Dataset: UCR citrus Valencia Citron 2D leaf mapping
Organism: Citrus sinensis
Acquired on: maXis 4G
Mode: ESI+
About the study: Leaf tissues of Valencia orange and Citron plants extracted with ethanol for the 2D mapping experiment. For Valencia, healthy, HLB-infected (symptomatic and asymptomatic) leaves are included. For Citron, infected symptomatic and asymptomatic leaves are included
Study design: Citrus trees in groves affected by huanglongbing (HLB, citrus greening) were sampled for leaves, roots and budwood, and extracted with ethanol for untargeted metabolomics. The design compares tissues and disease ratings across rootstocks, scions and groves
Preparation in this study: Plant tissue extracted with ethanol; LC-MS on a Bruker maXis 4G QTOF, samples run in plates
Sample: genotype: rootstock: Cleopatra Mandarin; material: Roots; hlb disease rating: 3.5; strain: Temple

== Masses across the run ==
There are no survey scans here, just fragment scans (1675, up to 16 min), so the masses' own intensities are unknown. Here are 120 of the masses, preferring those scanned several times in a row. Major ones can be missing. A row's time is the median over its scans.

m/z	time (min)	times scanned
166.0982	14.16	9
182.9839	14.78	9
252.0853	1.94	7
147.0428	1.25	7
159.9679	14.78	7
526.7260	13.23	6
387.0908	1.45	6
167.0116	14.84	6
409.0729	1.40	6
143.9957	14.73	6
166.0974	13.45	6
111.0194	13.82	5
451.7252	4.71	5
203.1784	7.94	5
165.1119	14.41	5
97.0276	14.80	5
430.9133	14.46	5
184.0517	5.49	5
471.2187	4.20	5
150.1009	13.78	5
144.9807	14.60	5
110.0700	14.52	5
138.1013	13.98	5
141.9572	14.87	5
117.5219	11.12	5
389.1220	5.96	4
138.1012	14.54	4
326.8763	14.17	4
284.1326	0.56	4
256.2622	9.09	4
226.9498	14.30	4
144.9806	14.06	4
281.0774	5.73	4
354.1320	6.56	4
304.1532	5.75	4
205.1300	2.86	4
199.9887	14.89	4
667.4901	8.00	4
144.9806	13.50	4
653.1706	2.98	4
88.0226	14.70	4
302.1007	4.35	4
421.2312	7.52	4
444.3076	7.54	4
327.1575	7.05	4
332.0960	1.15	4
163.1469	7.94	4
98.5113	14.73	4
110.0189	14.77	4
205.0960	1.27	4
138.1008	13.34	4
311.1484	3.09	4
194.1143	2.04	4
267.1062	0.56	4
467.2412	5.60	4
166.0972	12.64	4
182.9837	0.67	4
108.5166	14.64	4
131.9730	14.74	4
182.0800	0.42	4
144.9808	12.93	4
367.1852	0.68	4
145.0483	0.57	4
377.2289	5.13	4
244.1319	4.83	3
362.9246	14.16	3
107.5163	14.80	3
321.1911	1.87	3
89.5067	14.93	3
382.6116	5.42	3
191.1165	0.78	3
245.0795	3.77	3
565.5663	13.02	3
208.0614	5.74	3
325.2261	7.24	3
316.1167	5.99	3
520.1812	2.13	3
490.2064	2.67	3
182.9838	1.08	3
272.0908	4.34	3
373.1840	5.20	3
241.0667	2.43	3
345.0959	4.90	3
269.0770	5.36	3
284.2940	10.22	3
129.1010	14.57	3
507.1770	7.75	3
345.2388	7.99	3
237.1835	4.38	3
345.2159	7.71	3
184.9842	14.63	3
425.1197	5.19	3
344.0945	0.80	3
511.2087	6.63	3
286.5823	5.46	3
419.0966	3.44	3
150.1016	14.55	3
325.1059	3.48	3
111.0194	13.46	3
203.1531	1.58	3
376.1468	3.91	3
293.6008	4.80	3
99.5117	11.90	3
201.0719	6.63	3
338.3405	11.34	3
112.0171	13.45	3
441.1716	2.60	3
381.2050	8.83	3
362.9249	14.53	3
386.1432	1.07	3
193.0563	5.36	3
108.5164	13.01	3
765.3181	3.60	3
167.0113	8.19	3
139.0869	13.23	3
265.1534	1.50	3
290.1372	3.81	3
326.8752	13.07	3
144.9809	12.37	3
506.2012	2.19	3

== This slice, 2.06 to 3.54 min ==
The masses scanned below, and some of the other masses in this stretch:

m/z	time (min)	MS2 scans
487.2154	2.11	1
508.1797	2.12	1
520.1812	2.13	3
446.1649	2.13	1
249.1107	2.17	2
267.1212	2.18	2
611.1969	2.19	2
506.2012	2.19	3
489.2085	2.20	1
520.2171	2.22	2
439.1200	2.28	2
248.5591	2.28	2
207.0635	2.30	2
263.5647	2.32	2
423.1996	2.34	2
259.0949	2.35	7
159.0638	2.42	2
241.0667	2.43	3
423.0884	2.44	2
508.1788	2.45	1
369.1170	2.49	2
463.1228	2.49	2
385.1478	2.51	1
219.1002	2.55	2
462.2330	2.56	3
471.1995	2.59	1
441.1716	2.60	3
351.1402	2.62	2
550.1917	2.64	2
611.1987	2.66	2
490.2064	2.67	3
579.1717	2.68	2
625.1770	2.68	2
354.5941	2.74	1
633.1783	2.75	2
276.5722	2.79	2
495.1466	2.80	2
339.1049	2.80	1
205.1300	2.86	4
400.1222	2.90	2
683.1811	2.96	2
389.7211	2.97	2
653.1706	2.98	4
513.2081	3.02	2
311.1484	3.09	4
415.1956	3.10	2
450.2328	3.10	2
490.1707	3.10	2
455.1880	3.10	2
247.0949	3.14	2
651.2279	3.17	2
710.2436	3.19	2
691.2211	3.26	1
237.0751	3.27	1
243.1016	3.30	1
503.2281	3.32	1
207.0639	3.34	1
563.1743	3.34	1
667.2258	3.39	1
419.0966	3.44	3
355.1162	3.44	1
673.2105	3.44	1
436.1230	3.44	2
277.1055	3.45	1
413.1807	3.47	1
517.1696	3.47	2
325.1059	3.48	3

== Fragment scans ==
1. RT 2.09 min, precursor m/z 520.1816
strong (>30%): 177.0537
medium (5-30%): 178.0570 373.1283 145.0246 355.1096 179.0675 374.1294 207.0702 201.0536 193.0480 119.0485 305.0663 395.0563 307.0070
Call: Best ion formula, uncertain: C25H30NO11+. (p = 0.80).
Peaks: 395.0563: C17H15O11+ | 307.0070: C13H7O9+ | 305.0663: C15H13O7+ | 201.0536: C12H9O3+ | 193.0480: C10H9O4+ | 179.0675: C10H11O3+ | 177.0537: C10H9O3+ | 119.0485: C8H7O+

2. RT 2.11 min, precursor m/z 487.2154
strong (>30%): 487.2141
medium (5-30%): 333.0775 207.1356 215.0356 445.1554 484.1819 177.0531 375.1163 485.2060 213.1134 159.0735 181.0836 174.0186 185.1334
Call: Best ion formula, uncertain: C21H36NaO11+. This ion alone may not settle the call.

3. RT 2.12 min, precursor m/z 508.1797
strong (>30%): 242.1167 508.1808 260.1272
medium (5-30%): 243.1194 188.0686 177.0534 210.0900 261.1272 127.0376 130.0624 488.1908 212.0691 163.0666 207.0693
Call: Ion C24H30NO11+, likely [M+H]+ of C24H29NO11; structure open. (p = 0.87). Class: Quinolines and derivatives.
Peaks: 508.1808: C24H30NO11+ (precursor) | 261.1272: C19H17O+ | 260.1272: C15H18NO3+ | 242.1167: C15H16NO2+ | 212.0691: C13H10NO2+ | 210.0900: C14H12NO+ | 188.0686: C11H10NO2+ | 177.0534: C10H9O3+ | 127.0376: C6H7O3+

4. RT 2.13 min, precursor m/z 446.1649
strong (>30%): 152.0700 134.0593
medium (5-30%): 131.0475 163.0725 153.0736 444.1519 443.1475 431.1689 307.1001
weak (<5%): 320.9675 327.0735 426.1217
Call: Best ion formula, uncertain: C19H28NO11+. (p = 0.57).
Peaks: 307.1001: C12H19O9+ | 152.0700: C8H10NO2+ | 134.0593: C8H8NO+ | 131.0475: C9H7O+

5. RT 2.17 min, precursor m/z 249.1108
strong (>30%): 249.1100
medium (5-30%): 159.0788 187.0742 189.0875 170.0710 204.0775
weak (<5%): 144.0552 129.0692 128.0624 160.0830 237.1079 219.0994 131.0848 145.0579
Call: Best ion formula, uncertain: C14H17O4+.

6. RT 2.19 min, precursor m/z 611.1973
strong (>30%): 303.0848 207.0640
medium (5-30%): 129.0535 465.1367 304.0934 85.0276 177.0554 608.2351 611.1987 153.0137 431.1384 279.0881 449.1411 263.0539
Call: [M+H]+ of C28H34O15; a weak lead is Hesperidin, COc1ccc(C2CC(=O)c3c(O)cc(OC4OC(COC5OC(C)C(O)C(O)C5O)C(O)C(O)C4O)cc3O2)cc1O or something close to it. (p = 0.62). Class: Flavonoids.
Peaks: 611.1987: C28H35O15+ (precursor) | 465.1367: C22H25O11+ | 449.1411: C22H25O10+ | 431.1384: C15H27O14+ | 303.0848: C16H15O6+ | 263.0539: C13H11O6+ | 207.0640: C11H11O4+ | 129.0535: C6H9O3+ | 85.0276: C4H5O2+

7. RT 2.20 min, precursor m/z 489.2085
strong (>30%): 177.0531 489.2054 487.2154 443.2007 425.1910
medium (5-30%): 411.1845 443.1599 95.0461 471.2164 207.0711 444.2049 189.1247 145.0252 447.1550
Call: Best ion formula, uncertain: C26H33O9+. This scan alone may not settle the call.

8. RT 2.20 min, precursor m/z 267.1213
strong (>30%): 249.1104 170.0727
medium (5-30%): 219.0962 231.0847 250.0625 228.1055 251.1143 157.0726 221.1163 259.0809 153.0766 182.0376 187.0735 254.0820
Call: Ion C14H19O5+, likely [M+H]+ of C14H18O5; structure open. This scan alone may not settle the call. (p = 0.91).
Peaks: 249.1104: C14H17O4+ (loss of H2O) | 221.1163: C13H17O3+ (loss of CH2O2) | 187.0735: C12H11O2+

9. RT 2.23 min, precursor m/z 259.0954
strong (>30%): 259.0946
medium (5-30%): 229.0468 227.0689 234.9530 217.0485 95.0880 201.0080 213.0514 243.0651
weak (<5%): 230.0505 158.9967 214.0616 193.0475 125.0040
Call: Best ion formula, uncertain: C15H15O4+.

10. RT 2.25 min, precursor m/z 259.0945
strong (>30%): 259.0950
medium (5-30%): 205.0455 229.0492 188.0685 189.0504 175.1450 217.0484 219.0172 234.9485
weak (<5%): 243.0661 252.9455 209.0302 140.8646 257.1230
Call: Composition C15H15O4+; not identified further. This scan alone may not settle the call.

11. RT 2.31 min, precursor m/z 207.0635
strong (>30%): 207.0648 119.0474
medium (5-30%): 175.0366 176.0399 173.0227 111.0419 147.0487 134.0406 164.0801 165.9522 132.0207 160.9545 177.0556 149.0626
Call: Composition C11H11O4+; not identified further. This scan alone may not settle the call.

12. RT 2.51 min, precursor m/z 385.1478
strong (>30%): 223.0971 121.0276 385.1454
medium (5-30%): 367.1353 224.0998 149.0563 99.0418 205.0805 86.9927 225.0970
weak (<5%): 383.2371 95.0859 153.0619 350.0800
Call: Best ion formula, uncertain: C18H25O9+.

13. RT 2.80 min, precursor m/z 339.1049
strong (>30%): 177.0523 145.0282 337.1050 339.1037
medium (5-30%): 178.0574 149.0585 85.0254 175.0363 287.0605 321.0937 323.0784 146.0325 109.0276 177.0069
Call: Best ion formula, uncertain: C16H19O8+. This scan alone may not settle the call. (p = 0.81).
Possible structures for C16H20O9 [M+H-H2O]+ (probability): HY-N2723, COc1cc(C=CC(=O)OCC2OC(O)C(O)C(O)C2O)ccc1O, p=0.14 | Feruloyl Hexoside, COc1cc(C=CC(=O)OC2OC(CO)C(O)C(O)C2O)ccc1O, p=0.10 | none of these, p=0.76
Peaks: 339.1037: C16H19O8+ (precursor) | 321.0937: C16H17O7+ (loss of H2O) | 177.0523: C10H9O3+ | 175.0363: C10H7O3+ | 149.0585: C9H9O2+ | 145.0282: C9H5O2+ | 109.0276: C6H5O2+

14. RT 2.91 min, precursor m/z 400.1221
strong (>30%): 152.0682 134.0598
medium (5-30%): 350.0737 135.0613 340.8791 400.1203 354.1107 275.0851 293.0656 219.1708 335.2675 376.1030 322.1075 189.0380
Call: Ion C17H22NO10+, likely [M+H]+ of C17H21NO10; structure open. This scan alone may not settle the call. (p = 0.91).
Possible structures for C17H21NO10 [M+H]+ (probability): CNc1ccccc1C(=O)OC1OC(COC(=O)CC(=O)O)C(O)C(O)C1O (in silico), p=0.12 | none of these, p=0.88
Peaks: 400.1203: C17H22NO10+ (precursor) | 293.0656: C14H13O7+ | 189.0380: C7H9O6+ | 152.0682: C8H10NO2+ | 134.0598: C8H8NO+

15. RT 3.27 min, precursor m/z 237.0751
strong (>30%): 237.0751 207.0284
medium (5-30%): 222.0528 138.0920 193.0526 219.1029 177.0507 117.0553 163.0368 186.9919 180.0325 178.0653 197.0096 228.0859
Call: Ion C12H13O5+, likely [M+H]+ of C12H12O5; structure open.

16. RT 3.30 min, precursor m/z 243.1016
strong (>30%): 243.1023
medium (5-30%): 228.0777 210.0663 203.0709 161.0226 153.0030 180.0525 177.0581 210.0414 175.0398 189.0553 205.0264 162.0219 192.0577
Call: Composition C15H15O3+; not identified further.

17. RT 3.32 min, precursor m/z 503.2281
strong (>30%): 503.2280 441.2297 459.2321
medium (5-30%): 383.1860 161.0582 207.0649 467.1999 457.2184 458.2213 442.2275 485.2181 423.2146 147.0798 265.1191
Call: Best ion formula, uncertain: C27H35O9+. This scan alone may not settle the call. (p = 0.79).
Possible structures for C27H34O9 [M+H]+ (probability): Isocyclocalamin, COC(=O)CC1OC(C)(C)C2C(O)C(=O)C3(C)C(CCC4(C)C(c5ccoc5)OC(=O)C5OC543)C12C, p=0.08 | Cyclocalamin, COC(=O)CC1OC(C)(C)C2C(=O)C(O)C3(C)C(CCC4(C)C(c5ccoc5)OC(=O)C5OC543)C12C, p=0.08 | COC(=O)CC1OC(C)(C)C2CC(=O)C3(C)C(C(O)CC4(C)C(c5ccoc5)OC(=O)C5OC543)C12C, p=0.03 | none of these, p=0.81
Peaks: 503.2280: C27H35O9+ (precursor) | 485.2181: C27H33O8+ (loss of H2O) | 467.1999: C27H31O7+ (loss of 2 H2O) | 459.2321: C26H35O7+ (loss of CO2) | 457.2184: C26H33O7+ (loss of CH2O2) | 423.2146: C26H31O5+ (loss of CH4O4) | 383.1860: C23H27O5+ | 265.1191: C18H17O2+ | 207.0649: C11H11O4+ | 161.0582: C10H9O2+ | 147.0798: C10H11O+

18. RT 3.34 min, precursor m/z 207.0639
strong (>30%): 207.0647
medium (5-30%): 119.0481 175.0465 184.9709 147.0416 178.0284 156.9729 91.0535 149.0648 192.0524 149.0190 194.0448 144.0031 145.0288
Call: Composition C11H11O4+; not identified further. This scan alone may not settle the call.

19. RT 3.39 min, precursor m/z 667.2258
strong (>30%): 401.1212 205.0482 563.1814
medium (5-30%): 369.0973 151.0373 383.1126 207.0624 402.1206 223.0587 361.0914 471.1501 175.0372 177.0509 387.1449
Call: Ion C31H39O16+, likely [M+H]+ of C31H38O16; structure open. This scan alone may not settle the call. (p = 0.70).
Peaks: 471.1501: C21H27O12+ | 401.1212: C21H21O8+ | 387.1449: C14H27O12+ | 361.0914: C18H17O8+ | 223.0587: C11H11O5+ | 207.0624: C11H11O4+ | 205.0482: C11H9O4+ | 175.0372: C10H7O3+ | 151.0373: C8H7O3+

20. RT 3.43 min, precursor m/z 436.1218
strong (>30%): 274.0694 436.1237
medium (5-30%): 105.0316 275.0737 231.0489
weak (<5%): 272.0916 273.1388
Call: Best ion formula, uncertain: C20H22NO10+. This scan alone may not settle the call. (p = 0.74).
Peaks: 436.1237: C20H22NO10+ (precursor) | 274.0694: C14H12NO5+ | 272.0916: C15H14NO4+ | 231.0489: C9H11O7+ | 105.0316: C7H5O+

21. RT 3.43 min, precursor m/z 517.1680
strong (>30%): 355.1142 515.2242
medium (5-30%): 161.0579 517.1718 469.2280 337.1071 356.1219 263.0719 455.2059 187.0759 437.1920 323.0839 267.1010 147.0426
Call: Best ion formula, uncertain: C26H29O11+. This scan alone may not settle the call.

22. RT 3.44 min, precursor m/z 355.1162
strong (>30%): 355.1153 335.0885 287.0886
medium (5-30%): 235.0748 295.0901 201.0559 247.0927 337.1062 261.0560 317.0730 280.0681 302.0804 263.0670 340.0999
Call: Composition C20H19O6+; not identified further. This scan alone may not settle the call.

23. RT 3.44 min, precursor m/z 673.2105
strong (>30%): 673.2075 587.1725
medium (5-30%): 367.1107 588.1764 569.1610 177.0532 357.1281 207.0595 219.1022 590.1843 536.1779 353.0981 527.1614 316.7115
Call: Best ion formula, uncertain: C31H38NaO15+. (p = 0.82).
Peaks: 673.2075: C31H38NaO15+ (precursor) | 207.0595: C9H12NaO4+ | 177.0532: C10H9O3+

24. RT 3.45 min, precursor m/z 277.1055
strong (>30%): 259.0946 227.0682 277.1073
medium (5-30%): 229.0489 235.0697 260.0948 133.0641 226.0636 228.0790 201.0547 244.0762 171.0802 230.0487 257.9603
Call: Best ion formula, uncertain: C15H17O5+. (p = 0.59).
Peaks: 277.1073: C15H17O5+ (precursor) | 259.0946: C15H15O4+ (loss of H2O) | 229.0489: C13H9O4+ | 227.0682: C14H11O3+ | 201.0547: C12H9O3+ (loss of C3H8O2) | 171.0802: C12H11O+ | 133.0641: C9H9O+

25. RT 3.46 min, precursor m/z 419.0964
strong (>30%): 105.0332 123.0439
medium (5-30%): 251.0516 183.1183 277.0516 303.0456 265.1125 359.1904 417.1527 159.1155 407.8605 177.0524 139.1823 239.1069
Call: Best ion formula, uncertain: C20H19O10+. (p = 0.58).
Peaks: 303.0456: C15H11O7+ | 277.0516: C10H13O9+ | 251.0516: C12H11O6+ | 239.1069: C16H15O2+ | 177.0524: C10H9O3+ | 159.1155: C12H15+ | 123.0439: C7H7O2+ | 105.0332: C7H5O+

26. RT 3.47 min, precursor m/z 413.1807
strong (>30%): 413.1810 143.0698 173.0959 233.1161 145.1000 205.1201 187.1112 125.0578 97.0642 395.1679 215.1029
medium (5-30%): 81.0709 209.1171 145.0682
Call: Best ion formula, uncertain: C20H29O9+. (p = 0.83).
Peaks: 413.1810: C20H29O9+ (precursor) | 395.1679: C20H27O8+ (loss of H2O) | 233.1161: C14H17O3+ | 209.1171: C12H17O3+ | 205.1201: C13H17O2+ | 187.1112: C13H15O+ | 173.0959: C12H13O+ | 145.1000: C11H13+ | 143.0698: C7H11O3+ | 125.0578: C7H9O2+ | 97.0642: C6H9O+

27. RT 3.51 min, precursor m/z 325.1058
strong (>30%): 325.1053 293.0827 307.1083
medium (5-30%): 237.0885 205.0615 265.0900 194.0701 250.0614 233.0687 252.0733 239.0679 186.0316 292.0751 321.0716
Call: Best ion formula, uncertain: C19H17O5+.

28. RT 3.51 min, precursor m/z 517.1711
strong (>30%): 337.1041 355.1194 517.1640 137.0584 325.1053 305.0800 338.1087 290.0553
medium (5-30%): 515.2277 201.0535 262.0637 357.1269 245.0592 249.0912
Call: Composition C26H29O11+; not identified further. (p = 0.99). Class: 2-arylbenzofuran flavonoids.
Peaks: 517.1640: C26H29O11+ (precursor) | 337.1041: C20H17O5+ | 325.1053: C19H17O5+ | 305.0800: C19H13O4+ | 249.0912: C17H13O2+ | 245.0592: C17H9O2+ | 201.0535: C12H9O3+ | 137.0584: C8H9O2+

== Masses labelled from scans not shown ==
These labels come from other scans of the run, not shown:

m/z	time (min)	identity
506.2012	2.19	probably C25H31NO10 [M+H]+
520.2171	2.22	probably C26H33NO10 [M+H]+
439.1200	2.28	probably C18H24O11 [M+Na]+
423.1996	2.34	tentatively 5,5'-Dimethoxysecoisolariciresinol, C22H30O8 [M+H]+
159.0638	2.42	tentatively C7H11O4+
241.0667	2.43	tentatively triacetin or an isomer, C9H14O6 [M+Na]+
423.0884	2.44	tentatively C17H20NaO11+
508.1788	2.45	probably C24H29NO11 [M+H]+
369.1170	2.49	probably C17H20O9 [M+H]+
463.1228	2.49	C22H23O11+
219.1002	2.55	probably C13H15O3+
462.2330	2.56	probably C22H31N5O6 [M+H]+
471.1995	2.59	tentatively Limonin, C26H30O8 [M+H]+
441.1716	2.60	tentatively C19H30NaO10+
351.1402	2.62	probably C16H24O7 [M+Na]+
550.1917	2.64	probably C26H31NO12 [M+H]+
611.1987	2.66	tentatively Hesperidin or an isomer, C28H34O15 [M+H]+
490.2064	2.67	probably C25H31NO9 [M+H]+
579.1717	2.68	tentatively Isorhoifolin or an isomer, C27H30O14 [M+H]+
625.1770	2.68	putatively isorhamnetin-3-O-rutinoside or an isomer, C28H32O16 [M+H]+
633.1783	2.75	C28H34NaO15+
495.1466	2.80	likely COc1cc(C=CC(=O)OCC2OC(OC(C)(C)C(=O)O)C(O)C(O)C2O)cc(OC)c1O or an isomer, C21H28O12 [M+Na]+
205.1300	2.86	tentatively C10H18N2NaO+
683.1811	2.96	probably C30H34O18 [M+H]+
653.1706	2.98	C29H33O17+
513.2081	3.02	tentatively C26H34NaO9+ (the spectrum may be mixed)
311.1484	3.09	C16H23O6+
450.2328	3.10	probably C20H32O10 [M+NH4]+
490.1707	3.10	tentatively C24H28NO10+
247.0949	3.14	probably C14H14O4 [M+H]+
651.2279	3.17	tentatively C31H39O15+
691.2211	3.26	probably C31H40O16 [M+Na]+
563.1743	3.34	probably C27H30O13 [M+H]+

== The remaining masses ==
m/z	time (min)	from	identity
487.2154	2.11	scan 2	tentatively C21H36NaO11+
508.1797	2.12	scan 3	probably C24H29NO11 [M+H]+
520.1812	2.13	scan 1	tentatively C25H30NO11+
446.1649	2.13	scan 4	tentatively C19H28NO11+
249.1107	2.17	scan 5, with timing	probably [M+H-H2O]+ of the molecule that gives 267.1212 (C14H18O5)
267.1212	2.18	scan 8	probably C14H18O5 [M+H]+
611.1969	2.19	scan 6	tentatively Hesperidin or an isomer, C28H34O15 [M+H]+
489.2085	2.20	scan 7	tentatively C26H33O9+
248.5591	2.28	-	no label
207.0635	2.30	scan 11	probably C11H11O4+
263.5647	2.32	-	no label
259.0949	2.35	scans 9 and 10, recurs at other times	tentatively C15H15O4+ (perhaps background, or a peak's tail)
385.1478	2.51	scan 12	tentatively C18H25O9+
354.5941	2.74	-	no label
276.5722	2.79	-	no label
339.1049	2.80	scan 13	tentatively C16H19O8+
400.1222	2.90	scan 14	probably C17H21NO10 [M+H]+
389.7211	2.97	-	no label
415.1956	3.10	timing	probably [M+H-H2O]+ of the molecule that gives 450.2328 (C20H32O10)
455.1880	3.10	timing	probably [M+Na]+ of the molecule that gives 450.2328 (C20H32O10)
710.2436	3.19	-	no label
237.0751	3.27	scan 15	probably C12H12O5 [M+H]+
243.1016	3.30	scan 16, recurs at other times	probably C15H15O3+ (perhaps background, or a peak's tail)
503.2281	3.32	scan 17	tentatively C27H35O9+
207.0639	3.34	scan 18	probably C11H11O4+
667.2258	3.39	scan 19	probably C31H38O16 [M+H]+
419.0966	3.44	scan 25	tentatively C20H19O10+
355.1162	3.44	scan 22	probably C20H19O6+
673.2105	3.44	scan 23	tentatively C31H38NaO15+
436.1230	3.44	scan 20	tentatively C20H22NO10+
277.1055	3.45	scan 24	tentatively C15H17O5+
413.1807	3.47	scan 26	tentatively C20H29O9+
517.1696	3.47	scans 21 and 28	tentatively C26H29O11+
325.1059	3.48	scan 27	tentatively C19H17O5+

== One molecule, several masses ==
- At 2.18 min, 2 masses probably come from one molecule, C14H18O5: 267.1212 [M+H]+ and 249.1107 [M+H-H2O]+.
- At 3.10 min, 3 masses probably come from one molecule, C20H32O10: 450.2328 [M+NH4]+, 455.1880 [M+Na]+ and 415.1956 [M+H-H2O]+.